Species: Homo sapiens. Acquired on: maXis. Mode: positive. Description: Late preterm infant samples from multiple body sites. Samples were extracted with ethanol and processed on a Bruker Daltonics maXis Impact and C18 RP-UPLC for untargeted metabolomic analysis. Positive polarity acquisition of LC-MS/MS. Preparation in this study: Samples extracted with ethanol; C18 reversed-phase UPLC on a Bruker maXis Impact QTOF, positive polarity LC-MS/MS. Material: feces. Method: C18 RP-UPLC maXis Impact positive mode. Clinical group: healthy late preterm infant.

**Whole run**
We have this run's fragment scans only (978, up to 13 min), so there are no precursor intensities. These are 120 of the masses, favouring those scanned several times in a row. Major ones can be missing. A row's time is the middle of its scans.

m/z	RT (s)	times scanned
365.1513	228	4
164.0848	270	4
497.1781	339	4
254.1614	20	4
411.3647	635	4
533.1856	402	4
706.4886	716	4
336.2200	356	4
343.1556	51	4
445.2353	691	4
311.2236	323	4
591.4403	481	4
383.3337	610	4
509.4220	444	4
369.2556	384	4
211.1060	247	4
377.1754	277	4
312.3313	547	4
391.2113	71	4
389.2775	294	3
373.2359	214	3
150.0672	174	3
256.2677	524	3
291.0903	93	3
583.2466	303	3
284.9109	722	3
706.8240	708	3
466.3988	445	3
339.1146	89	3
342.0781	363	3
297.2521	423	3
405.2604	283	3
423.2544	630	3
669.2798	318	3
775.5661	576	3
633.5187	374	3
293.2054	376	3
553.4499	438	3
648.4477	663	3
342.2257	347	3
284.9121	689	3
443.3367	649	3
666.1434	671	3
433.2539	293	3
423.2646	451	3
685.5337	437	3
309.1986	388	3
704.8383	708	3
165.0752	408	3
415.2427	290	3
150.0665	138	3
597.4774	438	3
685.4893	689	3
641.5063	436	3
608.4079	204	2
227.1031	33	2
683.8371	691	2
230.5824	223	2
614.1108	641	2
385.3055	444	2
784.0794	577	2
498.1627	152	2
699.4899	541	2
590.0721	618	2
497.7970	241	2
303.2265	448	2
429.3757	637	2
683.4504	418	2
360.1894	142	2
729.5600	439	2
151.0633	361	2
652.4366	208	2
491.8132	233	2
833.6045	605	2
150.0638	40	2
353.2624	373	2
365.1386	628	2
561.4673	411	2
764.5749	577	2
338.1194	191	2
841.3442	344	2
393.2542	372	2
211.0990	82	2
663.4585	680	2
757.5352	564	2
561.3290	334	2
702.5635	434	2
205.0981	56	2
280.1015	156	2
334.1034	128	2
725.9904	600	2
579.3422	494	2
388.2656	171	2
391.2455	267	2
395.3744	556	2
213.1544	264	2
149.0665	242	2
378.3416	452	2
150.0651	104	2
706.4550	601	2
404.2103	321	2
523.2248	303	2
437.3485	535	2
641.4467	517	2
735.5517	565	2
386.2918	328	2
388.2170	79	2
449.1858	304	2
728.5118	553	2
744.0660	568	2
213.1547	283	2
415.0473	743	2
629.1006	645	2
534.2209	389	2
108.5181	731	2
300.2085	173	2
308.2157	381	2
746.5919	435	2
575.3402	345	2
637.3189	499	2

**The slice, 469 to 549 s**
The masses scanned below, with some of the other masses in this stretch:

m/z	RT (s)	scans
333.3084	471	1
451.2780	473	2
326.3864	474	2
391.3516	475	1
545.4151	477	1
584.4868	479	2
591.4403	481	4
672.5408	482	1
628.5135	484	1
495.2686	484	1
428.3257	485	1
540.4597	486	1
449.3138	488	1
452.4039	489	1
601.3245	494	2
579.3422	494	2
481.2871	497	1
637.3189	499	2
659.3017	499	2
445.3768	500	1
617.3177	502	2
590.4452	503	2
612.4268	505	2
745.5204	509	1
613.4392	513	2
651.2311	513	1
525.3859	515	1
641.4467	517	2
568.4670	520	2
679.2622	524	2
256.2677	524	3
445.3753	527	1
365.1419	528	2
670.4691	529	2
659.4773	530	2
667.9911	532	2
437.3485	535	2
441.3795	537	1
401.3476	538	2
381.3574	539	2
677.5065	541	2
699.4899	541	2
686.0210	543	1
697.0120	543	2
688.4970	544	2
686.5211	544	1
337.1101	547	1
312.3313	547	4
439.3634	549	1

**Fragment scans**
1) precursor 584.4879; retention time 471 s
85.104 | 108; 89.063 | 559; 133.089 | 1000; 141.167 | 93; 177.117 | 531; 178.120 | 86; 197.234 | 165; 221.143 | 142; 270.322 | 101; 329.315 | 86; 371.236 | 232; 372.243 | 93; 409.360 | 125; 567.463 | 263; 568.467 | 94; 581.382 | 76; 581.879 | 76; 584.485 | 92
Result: Mass differences fit NH3 to 567.463. Formula: undetermined. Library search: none.

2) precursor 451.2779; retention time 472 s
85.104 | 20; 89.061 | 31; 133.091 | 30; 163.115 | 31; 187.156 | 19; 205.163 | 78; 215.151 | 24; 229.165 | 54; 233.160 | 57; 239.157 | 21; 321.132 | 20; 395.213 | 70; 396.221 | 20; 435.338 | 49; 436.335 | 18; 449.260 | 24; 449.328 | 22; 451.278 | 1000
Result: Fragments with one fitting formula: 89.061 C4H9O2+. Formula: undetermined. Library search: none.

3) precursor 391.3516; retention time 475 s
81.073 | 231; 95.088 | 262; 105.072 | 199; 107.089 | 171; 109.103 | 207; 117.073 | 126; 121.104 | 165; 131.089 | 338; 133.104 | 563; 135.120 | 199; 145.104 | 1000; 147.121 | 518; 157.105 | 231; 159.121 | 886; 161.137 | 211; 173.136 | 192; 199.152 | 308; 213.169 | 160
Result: Fragments with one fitting formula: 109.103 C8H13+, 95.088 C7H11+. Formula: undetermined. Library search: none.

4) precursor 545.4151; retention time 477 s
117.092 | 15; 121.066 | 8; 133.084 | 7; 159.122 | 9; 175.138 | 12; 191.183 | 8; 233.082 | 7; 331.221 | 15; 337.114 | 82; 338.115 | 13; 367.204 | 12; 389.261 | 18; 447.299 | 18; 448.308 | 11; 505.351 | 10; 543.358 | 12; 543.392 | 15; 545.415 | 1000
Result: Best ion formula, uncertain: C32H58NaO5+. Another ion of the same compound would help confirm this.

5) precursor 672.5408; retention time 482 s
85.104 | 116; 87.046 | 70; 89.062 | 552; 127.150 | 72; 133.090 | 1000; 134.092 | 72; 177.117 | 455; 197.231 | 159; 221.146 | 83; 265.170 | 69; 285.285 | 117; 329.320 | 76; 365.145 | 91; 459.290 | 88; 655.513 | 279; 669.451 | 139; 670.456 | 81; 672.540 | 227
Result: Mass differences fit NH3 to 655.513. Best ion formula, uncertain: C38H74NO8+. This scan alone may not settle the call.

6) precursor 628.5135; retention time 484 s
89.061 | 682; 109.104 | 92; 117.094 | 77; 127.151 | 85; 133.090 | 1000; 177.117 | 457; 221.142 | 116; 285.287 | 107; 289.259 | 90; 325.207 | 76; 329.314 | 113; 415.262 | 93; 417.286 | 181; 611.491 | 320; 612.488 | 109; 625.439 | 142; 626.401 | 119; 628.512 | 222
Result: Mass differences fit NH3 to 611.491. Fragments with one fitting formula: 127.151 C9H19+, 89.061 C4H9O2+. Formula: undetermined. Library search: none.

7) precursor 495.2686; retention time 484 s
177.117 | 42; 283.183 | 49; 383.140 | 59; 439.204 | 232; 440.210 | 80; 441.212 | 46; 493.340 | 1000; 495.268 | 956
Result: Best ion formula, uncertain: C30H40O4P+. This scan alone may not settle the call.

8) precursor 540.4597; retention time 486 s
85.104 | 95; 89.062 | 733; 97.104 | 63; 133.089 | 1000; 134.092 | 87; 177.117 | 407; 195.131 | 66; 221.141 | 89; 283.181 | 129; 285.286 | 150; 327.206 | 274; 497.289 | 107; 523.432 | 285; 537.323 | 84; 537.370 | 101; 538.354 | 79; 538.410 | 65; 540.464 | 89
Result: Mass differences fit NH3 to 523.432. Best ion formula, uncertain: C32H62NO5+. This scan alone may not settle the call.

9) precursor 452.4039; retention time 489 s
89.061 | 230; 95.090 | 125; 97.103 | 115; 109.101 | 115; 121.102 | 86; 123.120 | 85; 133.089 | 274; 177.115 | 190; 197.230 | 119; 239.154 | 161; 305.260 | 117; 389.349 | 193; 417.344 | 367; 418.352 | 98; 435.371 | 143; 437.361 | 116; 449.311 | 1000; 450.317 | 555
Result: Fragments with one fitting formula: 97.103 C7H13+, 89.061 C4H9O2+. Formula: undetermined. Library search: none.

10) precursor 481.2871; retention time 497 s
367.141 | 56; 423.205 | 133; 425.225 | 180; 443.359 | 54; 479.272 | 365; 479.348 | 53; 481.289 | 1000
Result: Mass differences fit C4H8 to 425.225. Fragment formulas: 425.225 C28H29N2O2+, 423.205 C28H27N2O2+. Likely formula C32H36N2O2 ([M+H]+, ion C32H37N2O2+).

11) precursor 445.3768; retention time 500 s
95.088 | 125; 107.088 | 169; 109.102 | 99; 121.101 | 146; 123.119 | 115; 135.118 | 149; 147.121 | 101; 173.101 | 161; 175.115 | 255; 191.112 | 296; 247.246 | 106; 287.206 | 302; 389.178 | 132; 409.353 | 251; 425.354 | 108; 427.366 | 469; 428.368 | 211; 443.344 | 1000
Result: Mass differences fit H2O to 427.366. Fragments with one fitting formula: 123.119 C9H15+, 107.088 C8H11+, 95.088 C7H11+. Formula: undetermined. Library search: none.

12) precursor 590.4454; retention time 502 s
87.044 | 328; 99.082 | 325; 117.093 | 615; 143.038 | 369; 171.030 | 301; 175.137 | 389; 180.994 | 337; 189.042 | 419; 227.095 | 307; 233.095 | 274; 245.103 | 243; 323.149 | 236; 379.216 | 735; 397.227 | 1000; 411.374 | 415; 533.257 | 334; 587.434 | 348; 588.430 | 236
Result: Fragments with one fitting formula: 117.093 C6H13O2+, 87.044 C4H7O2+. Ranked ion formulas (unconfirmed): C35H60NO6+ 0.19. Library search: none.

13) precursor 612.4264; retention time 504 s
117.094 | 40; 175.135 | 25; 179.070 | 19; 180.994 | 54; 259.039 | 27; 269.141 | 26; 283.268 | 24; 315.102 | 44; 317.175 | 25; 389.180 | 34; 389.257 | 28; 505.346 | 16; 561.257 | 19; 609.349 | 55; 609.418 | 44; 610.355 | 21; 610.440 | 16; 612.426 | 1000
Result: Formula: undetermined. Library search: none.

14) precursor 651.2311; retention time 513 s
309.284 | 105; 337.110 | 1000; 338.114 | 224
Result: Ranked ion formulas (unconfirmed): C31H39O15+ 0.39. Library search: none.

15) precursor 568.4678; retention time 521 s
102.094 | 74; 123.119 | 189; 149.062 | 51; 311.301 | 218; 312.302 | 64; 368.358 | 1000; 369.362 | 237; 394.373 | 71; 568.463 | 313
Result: Fragments with one fitting formula: 123.119 C9H15+, 102.094 C5H12NO+. Ranked ion formulas (unconfirmed): C32H62N3O5+ 0.08. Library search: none.

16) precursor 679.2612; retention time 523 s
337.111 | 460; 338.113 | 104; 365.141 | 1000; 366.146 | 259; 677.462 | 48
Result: Ranked ion formulas (unconfirmed): C33H43O15+ 0.47. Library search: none.

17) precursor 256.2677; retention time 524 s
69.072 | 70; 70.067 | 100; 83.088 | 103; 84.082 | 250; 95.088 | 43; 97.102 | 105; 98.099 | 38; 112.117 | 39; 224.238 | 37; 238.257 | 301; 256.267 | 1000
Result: Mass differences fit H2O to 238.257. Fragments with one fitting formula: 98.099 C6H12N+, 83.088 C6H11+, 70.067 C4H8N+. Formula: undetermined. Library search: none.

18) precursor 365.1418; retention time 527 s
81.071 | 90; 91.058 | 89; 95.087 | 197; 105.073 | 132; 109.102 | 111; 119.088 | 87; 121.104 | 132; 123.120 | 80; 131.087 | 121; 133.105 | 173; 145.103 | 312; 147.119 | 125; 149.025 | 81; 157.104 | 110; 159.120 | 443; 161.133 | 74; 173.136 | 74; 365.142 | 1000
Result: Peaks explained: 147.119 C11H15+, 145.103 C11H13+, 131.087 C10H11+, 95.087 C7H11+. Best ion formula, uncertain: C22H21O5+.

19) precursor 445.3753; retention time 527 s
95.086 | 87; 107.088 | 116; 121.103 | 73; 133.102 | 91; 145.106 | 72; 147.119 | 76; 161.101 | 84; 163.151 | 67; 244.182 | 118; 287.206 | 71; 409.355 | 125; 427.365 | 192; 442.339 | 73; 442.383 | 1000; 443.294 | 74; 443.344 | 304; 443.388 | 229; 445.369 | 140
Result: Mass differences fit H2O to 427.365, 2 H2O to 409.355. Fragments with one fitting formula: 121.103 C9H13+. Formula: undetermined. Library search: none.

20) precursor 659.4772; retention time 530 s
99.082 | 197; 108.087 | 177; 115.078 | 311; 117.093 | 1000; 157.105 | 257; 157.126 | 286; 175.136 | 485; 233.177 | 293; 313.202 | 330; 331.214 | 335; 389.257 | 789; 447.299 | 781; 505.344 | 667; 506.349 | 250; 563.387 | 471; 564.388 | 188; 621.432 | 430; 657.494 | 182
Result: Fragments with one fitting formula: 115.078 C6H11O2+. Formula: undetermined. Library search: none.

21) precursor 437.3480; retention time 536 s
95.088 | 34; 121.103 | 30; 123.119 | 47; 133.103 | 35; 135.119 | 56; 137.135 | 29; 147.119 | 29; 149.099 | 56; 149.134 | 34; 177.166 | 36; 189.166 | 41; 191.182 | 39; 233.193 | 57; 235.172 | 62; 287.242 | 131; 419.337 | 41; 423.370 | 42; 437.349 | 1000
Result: Mass differences fit H2O to 419.337. Fragments with one fitting formula: 149.134 C11H17+, 135.119 C10H15+, 123.119 C9H15+, 121.103 C9H13+, 95.088 C7H11+. Ranked ion formulas (unconfirmed): C24H45N4O3+ 0.17. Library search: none.

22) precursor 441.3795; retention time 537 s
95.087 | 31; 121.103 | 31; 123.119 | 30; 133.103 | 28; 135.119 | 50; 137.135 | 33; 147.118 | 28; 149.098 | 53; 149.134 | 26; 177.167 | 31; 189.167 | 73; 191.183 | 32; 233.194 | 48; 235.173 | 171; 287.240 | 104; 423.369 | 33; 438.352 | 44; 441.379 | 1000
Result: Mass differences fit H2O to 423.369. [M+H]+ of C30H48O2; probably 11-oxo-alpha-amyrin, CC1CCC2(C)CCC3(C)C(=CC(=O)C4C5(C)CCC(O)C(C)(C)C5CCC43C)C2C1C or a near isomer. Likely class: Prenol lipids.
Structure candidates for C30H48O2 [M+H]+, most likely first: 11-oxo-alpha-amyrin, CC1CCC2(C)CCC3(C)C(=CC(=O)C4C5(C)CCC(O)C(C)(C)C5CCC43C)C2C1C 12%; 11-oxo-beta-amyrin, CC1(C)CCC2(C)CCC3(C)C(=CC(=O)C4C5(C)CCC(O)C(C)(C)C5CCC43C)C2C1 7%; something else 81%

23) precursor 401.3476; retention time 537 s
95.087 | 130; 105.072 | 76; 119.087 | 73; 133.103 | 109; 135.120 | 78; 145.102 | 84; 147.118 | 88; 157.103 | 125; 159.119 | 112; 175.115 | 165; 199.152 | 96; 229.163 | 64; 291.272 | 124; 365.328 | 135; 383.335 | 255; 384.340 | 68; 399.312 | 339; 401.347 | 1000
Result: Mass differences fit 2 H2O to 365.328. Formula: undetermined. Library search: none.

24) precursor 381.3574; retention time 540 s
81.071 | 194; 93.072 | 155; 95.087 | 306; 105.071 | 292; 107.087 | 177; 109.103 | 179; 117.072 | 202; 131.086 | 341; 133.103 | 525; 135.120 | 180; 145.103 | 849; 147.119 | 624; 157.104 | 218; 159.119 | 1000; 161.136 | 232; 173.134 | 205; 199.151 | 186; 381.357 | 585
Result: Fragments: 159.119 C12H15+, 147.119 C11H15+, 145.103 C11H13+, 133.103 C10H13+, 131.086 C10H11+, 95.087 C7H11+. Likely formula C28H48O2 ([M+H-2H2O]+, ion C28H45+).

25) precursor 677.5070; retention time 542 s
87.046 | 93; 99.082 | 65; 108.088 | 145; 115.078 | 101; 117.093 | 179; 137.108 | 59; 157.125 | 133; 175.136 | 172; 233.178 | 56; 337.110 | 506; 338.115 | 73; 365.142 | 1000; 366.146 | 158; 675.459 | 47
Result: Best ion formula, uncertain: C37H70N2NaO7+. This scan alone may not settle the call.

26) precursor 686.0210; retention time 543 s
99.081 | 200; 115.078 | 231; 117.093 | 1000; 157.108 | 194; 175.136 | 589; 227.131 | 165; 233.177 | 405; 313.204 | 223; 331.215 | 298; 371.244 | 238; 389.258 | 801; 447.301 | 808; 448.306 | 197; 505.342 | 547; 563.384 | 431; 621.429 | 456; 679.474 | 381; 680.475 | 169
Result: Fragments with one fitting formula: 115.078 C6H11O2+. Formula: undetermined. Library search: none.

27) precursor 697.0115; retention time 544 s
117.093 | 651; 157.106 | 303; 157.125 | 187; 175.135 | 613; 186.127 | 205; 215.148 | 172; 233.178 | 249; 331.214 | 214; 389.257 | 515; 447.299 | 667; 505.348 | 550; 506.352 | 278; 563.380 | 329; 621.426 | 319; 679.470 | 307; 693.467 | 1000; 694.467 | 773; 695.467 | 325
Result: Fragments with one fitting formula: 157.125 C9H17O2+, 117.093 C6H13O2+. Formula: undetermined. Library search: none.

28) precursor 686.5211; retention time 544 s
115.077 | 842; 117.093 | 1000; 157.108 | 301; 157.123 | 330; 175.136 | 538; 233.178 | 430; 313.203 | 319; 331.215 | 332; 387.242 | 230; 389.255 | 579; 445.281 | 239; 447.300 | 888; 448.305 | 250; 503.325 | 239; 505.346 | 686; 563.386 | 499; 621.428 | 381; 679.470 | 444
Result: Ranked ion formulas (unconfirmed): C38H72NO9+ 0.34. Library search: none.

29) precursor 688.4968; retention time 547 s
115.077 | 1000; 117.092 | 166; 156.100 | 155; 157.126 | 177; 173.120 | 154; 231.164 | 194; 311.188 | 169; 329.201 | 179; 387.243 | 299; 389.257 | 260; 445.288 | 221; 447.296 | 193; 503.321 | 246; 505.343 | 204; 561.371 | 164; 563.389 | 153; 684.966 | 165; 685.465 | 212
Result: Formula: undetermined. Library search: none.

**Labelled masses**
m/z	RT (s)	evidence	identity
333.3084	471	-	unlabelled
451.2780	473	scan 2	unlabelled
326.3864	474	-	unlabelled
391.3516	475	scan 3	unlabelled
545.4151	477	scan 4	tentatively C32H58NaO5+
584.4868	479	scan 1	unlabelled
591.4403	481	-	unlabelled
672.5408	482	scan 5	tentatively C38H74NO8+
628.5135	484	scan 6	unlabelled
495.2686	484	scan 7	tentatively C30H40O4P+
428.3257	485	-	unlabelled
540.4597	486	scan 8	tentatively C32H62NO5+
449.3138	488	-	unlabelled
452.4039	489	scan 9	unlabelled
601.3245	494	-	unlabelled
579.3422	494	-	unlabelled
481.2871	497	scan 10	probably C32H36N2O2 [M+H]+
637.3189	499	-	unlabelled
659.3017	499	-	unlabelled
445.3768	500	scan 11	unlabelled
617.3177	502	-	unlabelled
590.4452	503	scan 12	unlabelled
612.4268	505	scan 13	unlabelled
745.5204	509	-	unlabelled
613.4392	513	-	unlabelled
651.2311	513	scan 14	unlabelled
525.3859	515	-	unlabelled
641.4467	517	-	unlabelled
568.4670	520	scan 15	unlabelled
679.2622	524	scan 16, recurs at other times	unlabelled (perhaps background, or a peak's tail)
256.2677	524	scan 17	unlabelled
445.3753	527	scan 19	unlabelled
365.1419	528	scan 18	tentatively C22H21O5+
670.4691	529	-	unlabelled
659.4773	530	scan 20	unlabelled
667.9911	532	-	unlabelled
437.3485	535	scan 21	unlabelled
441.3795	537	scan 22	likely 11-oxo-alpha-amyrin or an isomer, C30H48O2 [M+H]+
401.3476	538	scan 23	unlabelled
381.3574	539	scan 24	probably C28H48O2 [M+H-2H2O]+
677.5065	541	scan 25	tentatively C37H70N2NaO7+
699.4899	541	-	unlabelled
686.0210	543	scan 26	unlabelled
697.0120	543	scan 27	unlabelled
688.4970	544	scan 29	unlabelled
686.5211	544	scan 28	unlabelled
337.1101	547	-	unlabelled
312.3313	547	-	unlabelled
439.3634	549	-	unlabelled